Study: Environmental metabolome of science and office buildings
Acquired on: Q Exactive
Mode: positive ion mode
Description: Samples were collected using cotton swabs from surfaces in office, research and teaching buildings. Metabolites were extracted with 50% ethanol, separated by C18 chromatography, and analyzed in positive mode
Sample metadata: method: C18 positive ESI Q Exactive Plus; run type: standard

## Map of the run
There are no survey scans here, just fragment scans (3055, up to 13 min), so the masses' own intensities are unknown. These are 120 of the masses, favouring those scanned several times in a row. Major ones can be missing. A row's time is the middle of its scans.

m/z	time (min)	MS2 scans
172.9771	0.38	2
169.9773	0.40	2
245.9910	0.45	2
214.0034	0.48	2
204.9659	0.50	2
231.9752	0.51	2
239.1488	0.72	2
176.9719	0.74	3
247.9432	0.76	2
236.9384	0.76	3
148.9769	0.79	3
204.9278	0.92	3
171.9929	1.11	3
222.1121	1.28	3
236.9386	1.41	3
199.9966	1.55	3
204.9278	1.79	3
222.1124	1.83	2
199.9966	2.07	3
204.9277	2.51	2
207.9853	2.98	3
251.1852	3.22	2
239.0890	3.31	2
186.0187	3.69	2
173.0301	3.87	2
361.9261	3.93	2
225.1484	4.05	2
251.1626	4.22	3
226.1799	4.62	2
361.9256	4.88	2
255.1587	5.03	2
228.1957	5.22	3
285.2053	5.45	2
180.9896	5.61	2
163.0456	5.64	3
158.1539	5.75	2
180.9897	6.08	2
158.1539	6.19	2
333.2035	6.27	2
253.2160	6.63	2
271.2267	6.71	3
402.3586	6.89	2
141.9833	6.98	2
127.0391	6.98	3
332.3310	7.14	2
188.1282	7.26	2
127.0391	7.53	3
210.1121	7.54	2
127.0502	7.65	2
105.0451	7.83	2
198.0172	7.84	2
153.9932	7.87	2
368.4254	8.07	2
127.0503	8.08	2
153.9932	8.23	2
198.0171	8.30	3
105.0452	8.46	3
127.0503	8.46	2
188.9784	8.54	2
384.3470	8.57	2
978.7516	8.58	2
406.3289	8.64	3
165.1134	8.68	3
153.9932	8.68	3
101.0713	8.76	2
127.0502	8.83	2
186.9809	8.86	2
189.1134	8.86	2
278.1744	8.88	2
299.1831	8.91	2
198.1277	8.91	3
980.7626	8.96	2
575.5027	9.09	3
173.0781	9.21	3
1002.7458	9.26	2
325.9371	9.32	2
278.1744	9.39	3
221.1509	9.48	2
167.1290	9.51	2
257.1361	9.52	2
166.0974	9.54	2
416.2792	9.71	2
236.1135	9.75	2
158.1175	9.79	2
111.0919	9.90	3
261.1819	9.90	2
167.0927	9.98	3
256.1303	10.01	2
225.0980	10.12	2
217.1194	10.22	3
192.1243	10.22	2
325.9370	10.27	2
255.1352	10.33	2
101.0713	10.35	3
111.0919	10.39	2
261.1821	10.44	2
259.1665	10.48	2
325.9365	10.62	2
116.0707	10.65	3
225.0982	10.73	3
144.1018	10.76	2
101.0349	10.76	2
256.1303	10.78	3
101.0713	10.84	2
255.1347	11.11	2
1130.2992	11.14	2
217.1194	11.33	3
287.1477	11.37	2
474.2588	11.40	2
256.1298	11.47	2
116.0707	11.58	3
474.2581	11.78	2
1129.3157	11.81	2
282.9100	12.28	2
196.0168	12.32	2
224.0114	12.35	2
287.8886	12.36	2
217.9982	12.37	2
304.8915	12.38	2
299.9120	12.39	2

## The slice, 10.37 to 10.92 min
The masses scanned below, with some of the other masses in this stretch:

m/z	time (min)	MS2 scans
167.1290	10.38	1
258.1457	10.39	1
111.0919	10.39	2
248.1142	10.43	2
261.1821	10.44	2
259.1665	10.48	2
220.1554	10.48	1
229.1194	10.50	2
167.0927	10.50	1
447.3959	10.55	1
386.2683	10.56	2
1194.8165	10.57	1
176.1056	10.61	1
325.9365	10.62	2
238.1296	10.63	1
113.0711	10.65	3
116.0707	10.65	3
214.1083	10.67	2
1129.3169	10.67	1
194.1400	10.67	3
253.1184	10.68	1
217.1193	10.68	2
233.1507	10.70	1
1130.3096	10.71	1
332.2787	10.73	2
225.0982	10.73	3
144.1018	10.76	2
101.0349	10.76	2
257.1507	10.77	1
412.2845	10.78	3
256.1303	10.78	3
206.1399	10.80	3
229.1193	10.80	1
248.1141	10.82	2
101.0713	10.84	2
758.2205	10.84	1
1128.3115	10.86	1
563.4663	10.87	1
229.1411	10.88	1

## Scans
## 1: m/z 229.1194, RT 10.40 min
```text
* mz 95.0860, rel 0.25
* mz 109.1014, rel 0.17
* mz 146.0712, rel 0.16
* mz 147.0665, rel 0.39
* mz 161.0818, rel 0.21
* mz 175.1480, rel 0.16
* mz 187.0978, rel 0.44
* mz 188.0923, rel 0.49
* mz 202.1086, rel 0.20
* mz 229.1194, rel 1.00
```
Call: Tentative composition C11H13N6+. This spectrum alone may not be enough to confirm it. Estimated probability 0.74.
Assigned peaks: m/z 229.1194 C11H13N6+ precursor; m/z 202.1086 C10H12N5+ (loss of HCN); m/z 187.0978 C10H11N4+ (loss of CH2N2); m/z 161.0818 C8H9N4+ (loss of C3H4N2); m/z 147.0665 C7H7N4+ (loss of C4H6N2); m/z 146.0712 C8H8N3+ (loss of C3H5N3); m/z 95.0860 C7H11+ (loss of C4H2N6)

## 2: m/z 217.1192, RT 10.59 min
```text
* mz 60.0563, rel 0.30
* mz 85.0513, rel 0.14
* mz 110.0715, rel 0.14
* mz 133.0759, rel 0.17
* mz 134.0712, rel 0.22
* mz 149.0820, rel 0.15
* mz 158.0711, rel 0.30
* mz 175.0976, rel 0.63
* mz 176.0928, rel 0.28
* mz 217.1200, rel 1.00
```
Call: Tentative composition C10H13N6+. Estimated probability 0.81.
Assigned peaks: m/z 217.1200 C10H13N6+ precursor; m/z 176.0928 C8H10N5+ (loss of C2H3N); m/z 175.0976 C9H11N4+ (loss of CH2N2); m/z 158.0711 C9H8N3+ (loss of CH5N3); m/z 149.0820 C7H9N4+ (loss of C3H4N2); m/z 134.0712 C7H8N3+ (loss of C3H5N3); m/z 133.0759 C8H9N2+ (loss of C2H4N4); m/z 110.0715 C5H8N3+ (loss of C5H5N3)

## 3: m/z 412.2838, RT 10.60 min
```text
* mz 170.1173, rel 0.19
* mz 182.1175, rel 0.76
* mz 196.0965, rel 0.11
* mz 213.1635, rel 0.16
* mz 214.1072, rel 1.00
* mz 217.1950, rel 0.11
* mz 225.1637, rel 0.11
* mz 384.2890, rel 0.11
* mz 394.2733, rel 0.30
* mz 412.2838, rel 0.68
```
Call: The ion is C26H38NO3+. Estimated probability 0.99. Likely class: Prenol lipids.
Assigned peaks: m/z 412.2838 C26H38NO3+ precursor; m/z 394.2733 C26H36NO2+ (loss of H2O); m/z 384.2890 C25H38NO2+ (loss of CO); m/z 225.1637 C17H21+ (loss of C9H17NO3); m/z 217.1950 C16H25+ (loss of C10H13NO3); m/z 213.1635 C16H21+ (loss of C10H17NO3); m/z 196.0965 C10H14NO3+; m/z 182.1175 C10H16NO2+; m/z 170.1173 C9H16NO2+

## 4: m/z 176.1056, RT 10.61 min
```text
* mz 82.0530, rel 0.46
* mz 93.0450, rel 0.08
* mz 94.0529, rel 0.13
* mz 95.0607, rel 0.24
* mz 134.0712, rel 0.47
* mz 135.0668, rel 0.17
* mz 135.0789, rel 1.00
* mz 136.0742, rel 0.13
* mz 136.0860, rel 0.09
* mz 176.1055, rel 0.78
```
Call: Low-mass fragments fit 135.0668 C6H7N4+, 134.0712 C7H8N3+. No formula scored well. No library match.

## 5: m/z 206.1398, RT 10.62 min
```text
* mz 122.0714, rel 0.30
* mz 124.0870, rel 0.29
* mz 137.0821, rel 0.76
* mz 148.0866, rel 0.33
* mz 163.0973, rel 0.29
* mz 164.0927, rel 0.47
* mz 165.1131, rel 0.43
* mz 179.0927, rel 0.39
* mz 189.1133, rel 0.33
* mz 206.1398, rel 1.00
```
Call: Tentative composition C10H16N5+. Estimated probability 0.68.
Assigned peaks: m/z 206.1398 C10H16N5+ precursor; m/z 189.1133 C10H13N4+ (loss of NH3); m/z 165.1131 C8H13N4+ (loss of C2H3N); m/z 164.0927 C7H10N5+ (loss of C3H6); m/z 163.0973 C8H11N4+ (loss of C2H5N); m/z 148.0866 C8H10N3+ (loss of C2H6N2); m/z 137.0821 C6H9N4+ (loss of C4H7N); m/z 124.0870 C6H10N3+ (loss of C4H6N2); m/z 122.0714 C6H8N3+ (loss of C4H8N2)

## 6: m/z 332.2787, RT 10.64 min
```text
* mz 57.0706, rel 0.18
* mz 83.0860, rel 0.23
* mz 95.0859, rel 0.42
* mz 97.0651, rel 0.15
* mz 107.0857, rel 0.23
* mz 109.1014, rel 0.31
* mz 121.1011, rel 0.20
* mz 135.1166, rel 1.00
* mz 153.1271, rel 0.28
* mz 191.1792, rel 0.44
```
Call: C18H38NO4+; most likely C18H34O4 as [M+NH4]+. No structure assigned. Estimated probability 0.88.
Assigned peaks: m/z 153.1271 C10H17O+; m/z 135.1166 C10H15+; m/z 121.1011 C9H13+; m/z 109.1014 C8H13+; m/z 107.0857 C8H11+; m/z 97.0651 C6H9O+; m/z 95.0859 C7H11+; m/z 83.0860 C6H11+; m/z 57.0706 C4H9+
Structure candidates for C18H34O4 [M+NH4]+, most likely first: 18% CC(C)CC(C)(C#CC(C)(CC(C)C)OCCO)OCCO; 82% none of these

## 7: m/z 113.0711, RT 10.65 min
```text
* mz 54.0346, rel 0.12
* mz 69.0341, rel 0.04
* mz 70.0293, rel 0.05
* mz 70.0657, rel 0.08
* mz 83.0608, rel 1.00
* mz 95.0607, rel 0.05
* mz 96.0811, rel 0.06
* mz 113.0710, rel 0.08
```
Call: C5H9N2O+; most likely C5H8N2O as [M+H]+. No structure assigned. Estimated probability 0.76.
Assigned peaks: m/z 113.0710 C5H9N2O+ precursor; m/z 95.0607 C5H7N2+ (loss of H2O); m/z 83.0608 C4H7N2+ (loss of CH2O); m/z 70.0657 C4H8N+ (loss of HNCO); m/z 70.0293 C3H4NO+ (loss of C2H5N); m/z 69.0341 C4H5O+ (loss of CH4N2); m/z 54.0346 C3H4N+ (loss of C2H5NO)

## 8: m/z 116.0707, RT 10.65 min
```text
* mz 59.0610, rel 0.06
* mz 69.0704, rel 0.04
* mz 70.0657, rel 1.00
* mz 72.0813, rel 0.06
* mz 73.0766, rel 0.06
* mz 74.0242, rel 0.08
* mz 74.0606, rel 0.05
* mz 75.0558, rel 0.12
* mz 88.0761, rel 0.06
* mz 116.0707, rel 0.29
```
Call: [M+H]+ of C5H9NO2; best candidate, uncertain: Proline, O=C(O)C1CCCN1. Estimated probability 0.64.
Assigned peaks: m/z 116.0707 C5H10NO2+ precursor; m/z 88.0761 C4H10NO+ (loss of CO); m/z 74.0606 C3H8NO+ (loss of C2H2O); m/z 74.0242 C2H4NO2+ (loss of C3H6); m/z 72.0813 C4H10N+ (loss of CO2); m/z 70.0657 C4H8N+ (loss of CH2O2)
Structure candidates for C5H9NO2 [M+H]+, most likely first: 64% Proline, O=C(O)C1CCCN1; 5% 2-(prop-1-enylamino)acetic acid, CC=CNCC(=O)O; 31% none of these

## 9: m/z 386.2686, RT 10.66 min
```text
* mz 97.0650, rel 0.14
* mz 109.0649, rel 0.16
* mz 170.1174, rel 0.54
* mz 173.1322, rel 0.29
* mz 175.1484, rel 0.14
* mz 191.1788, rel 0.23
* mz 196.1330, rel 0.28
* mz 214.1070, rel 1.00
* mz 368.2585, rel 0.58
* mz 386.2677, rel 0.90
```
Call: C24H36NO3+; most likely C24H35NO3 as [M+H]+. No structure assigned. Estimated probability 0.88.
Assigned peaks: m/z 386.2677 C24H36NO3+ precursor; m/z 368.2585 C24H34NO2+ (loss of H2O); m/z 196.1330 C11H18NO2+ (loss of C13H18O); m/z 175.1484 C13H19+; m/z 173.1322 C13H17+; m/z 170.1174 C9H16NO2+; m/z 109.0649 C7H9O+; m/z 97.0650 C6H9O+

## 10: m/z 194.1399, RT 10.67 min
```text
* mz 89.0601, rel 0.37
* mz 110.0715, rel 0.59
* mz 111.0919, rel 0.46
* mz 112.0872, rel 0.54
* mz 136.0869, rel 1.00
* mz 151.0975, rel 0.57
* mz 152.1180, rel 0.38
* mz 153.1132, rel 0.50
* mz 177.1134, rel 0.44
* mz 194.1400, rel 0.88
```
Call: Tentative composition C9H16N5+. Estimated probability 0.57.
Assigned peaks: m/z 194.1400 C9H16N5+ precursor; m/z 153.1132 C7H13N4+ (loss of C2H3N); m/z 152.1180 C8H14N3+ (loss of CH2N2); m/z 151.0975 C7H11N4+ (loss of C2H5N); m/z 136.0869 C7H10N3+ (loss of C2H6N2); m/z 112.0872 C5H10N3+ (loss of C4H6N2); m/z 111.0919 C6H11N2+ (loss of C3H5N3); m/z 110.0715 C5H8N3+ (loss of C4H8N2)

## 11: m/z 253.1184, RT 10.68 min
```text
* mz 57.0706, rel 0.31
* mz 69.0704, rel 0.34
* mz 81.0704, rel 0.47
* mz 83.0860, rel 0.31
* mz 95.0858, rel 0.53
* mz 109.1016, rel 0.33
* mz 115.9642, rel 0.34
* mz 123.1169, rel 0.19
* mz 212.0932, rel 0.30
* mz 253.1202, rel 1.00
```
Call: Tentative composition C12H17N2O4+. This spectrum alone may not be enough to confirm it. Estimated probability 0.74.
Assigned peaks: m/z 253.1202 C12H17N2O4+ precursor; m/z 123.1169 C9H15+ (loss of C3H2N2O4); m/z 109.1016 C8H13+ (loss of C4H4N2O4); m/z 95.0858 C7H11+ (loss of C5H6N2O4); m/z 83.0860 C6H11+ (loss of C6H6N2O4); m/z 81.0704 C6H9+ (loss of C6H8N2O4); m/z 69.0704 C5H9+ (loss of C7H8N2O4); m/z 57.0706 C4H9+ (loss of C8H8N2O4)

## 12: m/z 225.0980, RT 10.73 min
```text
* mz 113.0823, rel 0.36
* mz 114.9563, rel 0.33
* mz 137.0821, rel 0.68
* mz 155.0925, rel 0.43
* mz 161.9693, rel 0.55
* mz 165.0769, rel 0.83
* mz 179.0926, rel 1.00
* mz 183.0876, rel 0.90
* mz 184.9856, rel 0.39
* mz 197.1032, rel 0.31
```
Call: C9H13N4O3+; most likely C9H12N4O3 as [M+H]+. No structure assigned. Estimated probability 0.71.
Assigned peaks: m/z 197.1032 C8H13N4O2+ (loss of CO); m/z 183.0876 C7H11N4O2+ (loss of C2H2O); m/z 179.0926 C8H11N4O+ (loss of CH2O2); m/z 165.0769 C7H9N4O+ (loss of C2H4O2); m/z 155.0925 C6H11N4O+ (loss of C3H2O2); m/z 137.0821 C6H9N4+ (loss of C3H4O3); m/z 113.0823 C4H9N4+ (loss of C5H4O3)

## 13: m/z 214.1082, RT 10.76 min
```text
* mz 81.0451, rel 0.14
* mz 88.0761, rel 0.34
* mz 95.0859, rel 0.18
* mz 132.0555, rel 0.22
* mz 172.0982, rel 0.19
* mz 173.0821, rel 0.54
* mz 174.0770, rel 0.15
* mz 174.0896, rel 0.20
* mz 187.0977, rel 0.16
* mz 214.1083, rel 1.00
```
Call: Tentative composition C11H12N5+. This spectrum alone may not be enough to confirm it. Estimated probability 0.79.
Assigned peaks: m/z 214.1083 C11H12N5+ precursor; m/z 187.0977 C10H11N4+ (loss of HCN); m/z 174.0896 C9H10N4+•; m/z 174.0770 C8H8N5+ (loss of C3H4); m/z 173.0821 C9H9N4+ (loss of C2H3N); m/z 132.0555 C7H6N3+ (loss of C4H6N2); m/z 81.0451 C4H5N2+ (loss of C7H7N3)

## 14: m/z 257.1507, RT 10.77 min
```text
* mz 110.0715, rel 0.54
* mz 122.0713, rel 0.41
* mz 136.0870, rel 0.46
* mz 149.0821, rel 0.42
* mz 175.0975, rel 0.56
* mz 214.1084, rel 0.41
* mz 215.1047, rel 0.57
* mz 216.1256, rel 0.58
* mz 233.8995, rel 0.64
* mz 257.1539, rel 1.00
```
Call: The ion is C13H17N6+. This ion alone may not settle the call. Estimated probability 0.94.
Assigned peaks: m/z 257.1539 C13H17N6+ precursor; m/z 216.1256 C11H14N5+ (loss of C2H3N); m/z 215.1047 C10H11N6+ (loss of C3H6); m/z 214.1084 C11H12N5+ (loss of C2H5N); m/z 175.0975 C9H11N4+ (loss of C4H6N2); m/z 149.0821 C7H9N4+ (loss of C6H8N2); m/z 136.0870 C7H10N3+ (loss of C6H7N3); m/z 122.0713 C6H8N3+ (loss of C7H9N3); m/z 110.0715 C5H8N3+ (loss of C8H9N3)

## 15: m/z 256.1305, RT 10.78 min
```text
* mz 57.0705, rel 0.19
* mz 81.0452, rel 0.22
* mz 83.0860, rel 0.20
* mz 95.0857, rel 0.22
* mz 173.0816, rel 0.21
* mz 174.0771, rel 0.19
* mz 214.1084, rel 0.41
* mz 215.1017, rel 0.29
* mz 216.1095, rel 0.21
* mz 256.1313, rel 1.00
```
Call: Low-mass fragments fit 95.0857 C7H11+, 83.0860 C6H11+, 81.0452 C4H5N2+, 57.0705 C4H9+. No formula scored well. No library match.

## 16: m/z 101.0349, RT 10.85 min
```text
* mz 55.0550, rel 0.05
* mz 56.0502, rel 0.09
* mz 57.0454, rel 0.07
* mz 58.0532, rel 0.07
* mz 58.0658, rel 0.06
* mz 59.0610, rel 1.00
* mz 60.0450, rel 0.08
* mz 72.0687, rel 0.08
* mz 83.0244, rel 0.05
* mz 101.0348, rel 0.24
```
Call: C3H5N2O2+; most likely C3H4N2O2 as [M+H]+. No structure assigned. Much of the strong signal is not assigned to this ion.

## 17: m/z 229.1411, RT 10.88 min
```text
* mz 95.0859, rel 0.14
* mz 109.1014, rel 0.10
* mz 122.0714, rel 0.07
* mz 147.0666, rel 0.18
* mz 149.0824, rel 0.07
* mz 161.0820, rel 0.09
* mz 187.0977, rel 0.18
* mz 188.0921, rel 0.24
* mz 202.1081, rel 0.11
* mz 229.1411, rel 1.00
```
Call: Low-mass fragments fit 149.0824 C7H9N4+, 122.0714 C6H8N3+. No formula scored well. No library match.

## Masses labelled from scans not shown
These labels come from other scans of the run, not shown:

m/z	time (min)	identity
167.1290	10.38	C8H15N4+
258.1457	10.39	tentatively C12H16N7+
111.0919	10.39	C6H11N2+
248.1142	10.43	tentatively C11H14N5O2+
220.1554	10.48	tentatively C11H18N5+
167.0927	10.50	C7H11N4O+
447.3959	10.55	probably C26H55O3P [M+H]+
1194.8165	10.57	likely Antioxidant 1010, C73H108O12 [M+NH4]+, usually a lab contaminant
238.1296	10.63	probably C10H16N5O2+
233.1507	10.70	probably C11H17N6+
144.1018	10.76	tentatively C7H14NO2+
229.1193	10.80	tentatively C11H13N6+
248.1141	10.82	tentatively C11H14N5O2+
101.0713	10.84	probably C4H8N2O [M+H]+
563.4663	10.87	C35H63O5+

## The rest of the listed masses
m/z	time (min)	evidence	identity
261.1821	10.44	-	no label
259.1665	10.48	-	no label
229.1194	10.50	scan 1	tentatively C11H13N6+
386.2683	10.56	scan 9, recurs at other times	probably C24H35NO3 [M+H]+ (perhaps background, or a peak's tail)
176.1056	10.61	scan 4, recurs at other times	no label (perhaps background, or a peak's tail)
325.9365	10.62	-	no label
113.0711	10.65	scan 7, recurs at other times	probably C5H8N2O [M+H]+ (perhaps background, or a peak's tail)
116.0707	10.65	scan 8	tentatively Proline, C5H9NO2 [M+H]+
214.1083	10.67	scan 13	tentatively C11H12N5+
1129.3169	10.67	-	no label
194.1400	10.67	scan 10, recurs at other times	tentatively C9H16N5+ (perhaps background, or a peak's tail)
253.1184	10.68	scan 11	tentatively C12H17N2O4+
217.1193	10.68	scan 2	tentatively C10H13N6+
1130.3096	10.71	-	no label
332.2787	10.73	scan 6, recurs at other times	probably C18H34O4 [M+NH4]+ (perhaps background, or a peak's tail)
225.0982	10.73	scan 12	probably C9H12N4O3 [M+H]+
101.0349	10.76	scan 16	probably C3H4N2O2 [M+H]+ (the spectrum may be mixed)
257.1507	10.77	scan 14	probably C13H17N6+
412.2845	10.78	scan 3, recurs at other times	C26H38NO3+ (perhaps background, or a peak's tail)
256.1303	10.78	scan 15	no label
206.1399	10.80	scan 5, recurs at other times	tentatively C10H16N5+ (perhaps background, or a peak's tail)
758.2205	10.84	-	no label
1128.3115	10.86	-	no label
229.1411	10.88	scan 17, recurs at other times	no label (perhaps background, or a peak's tail)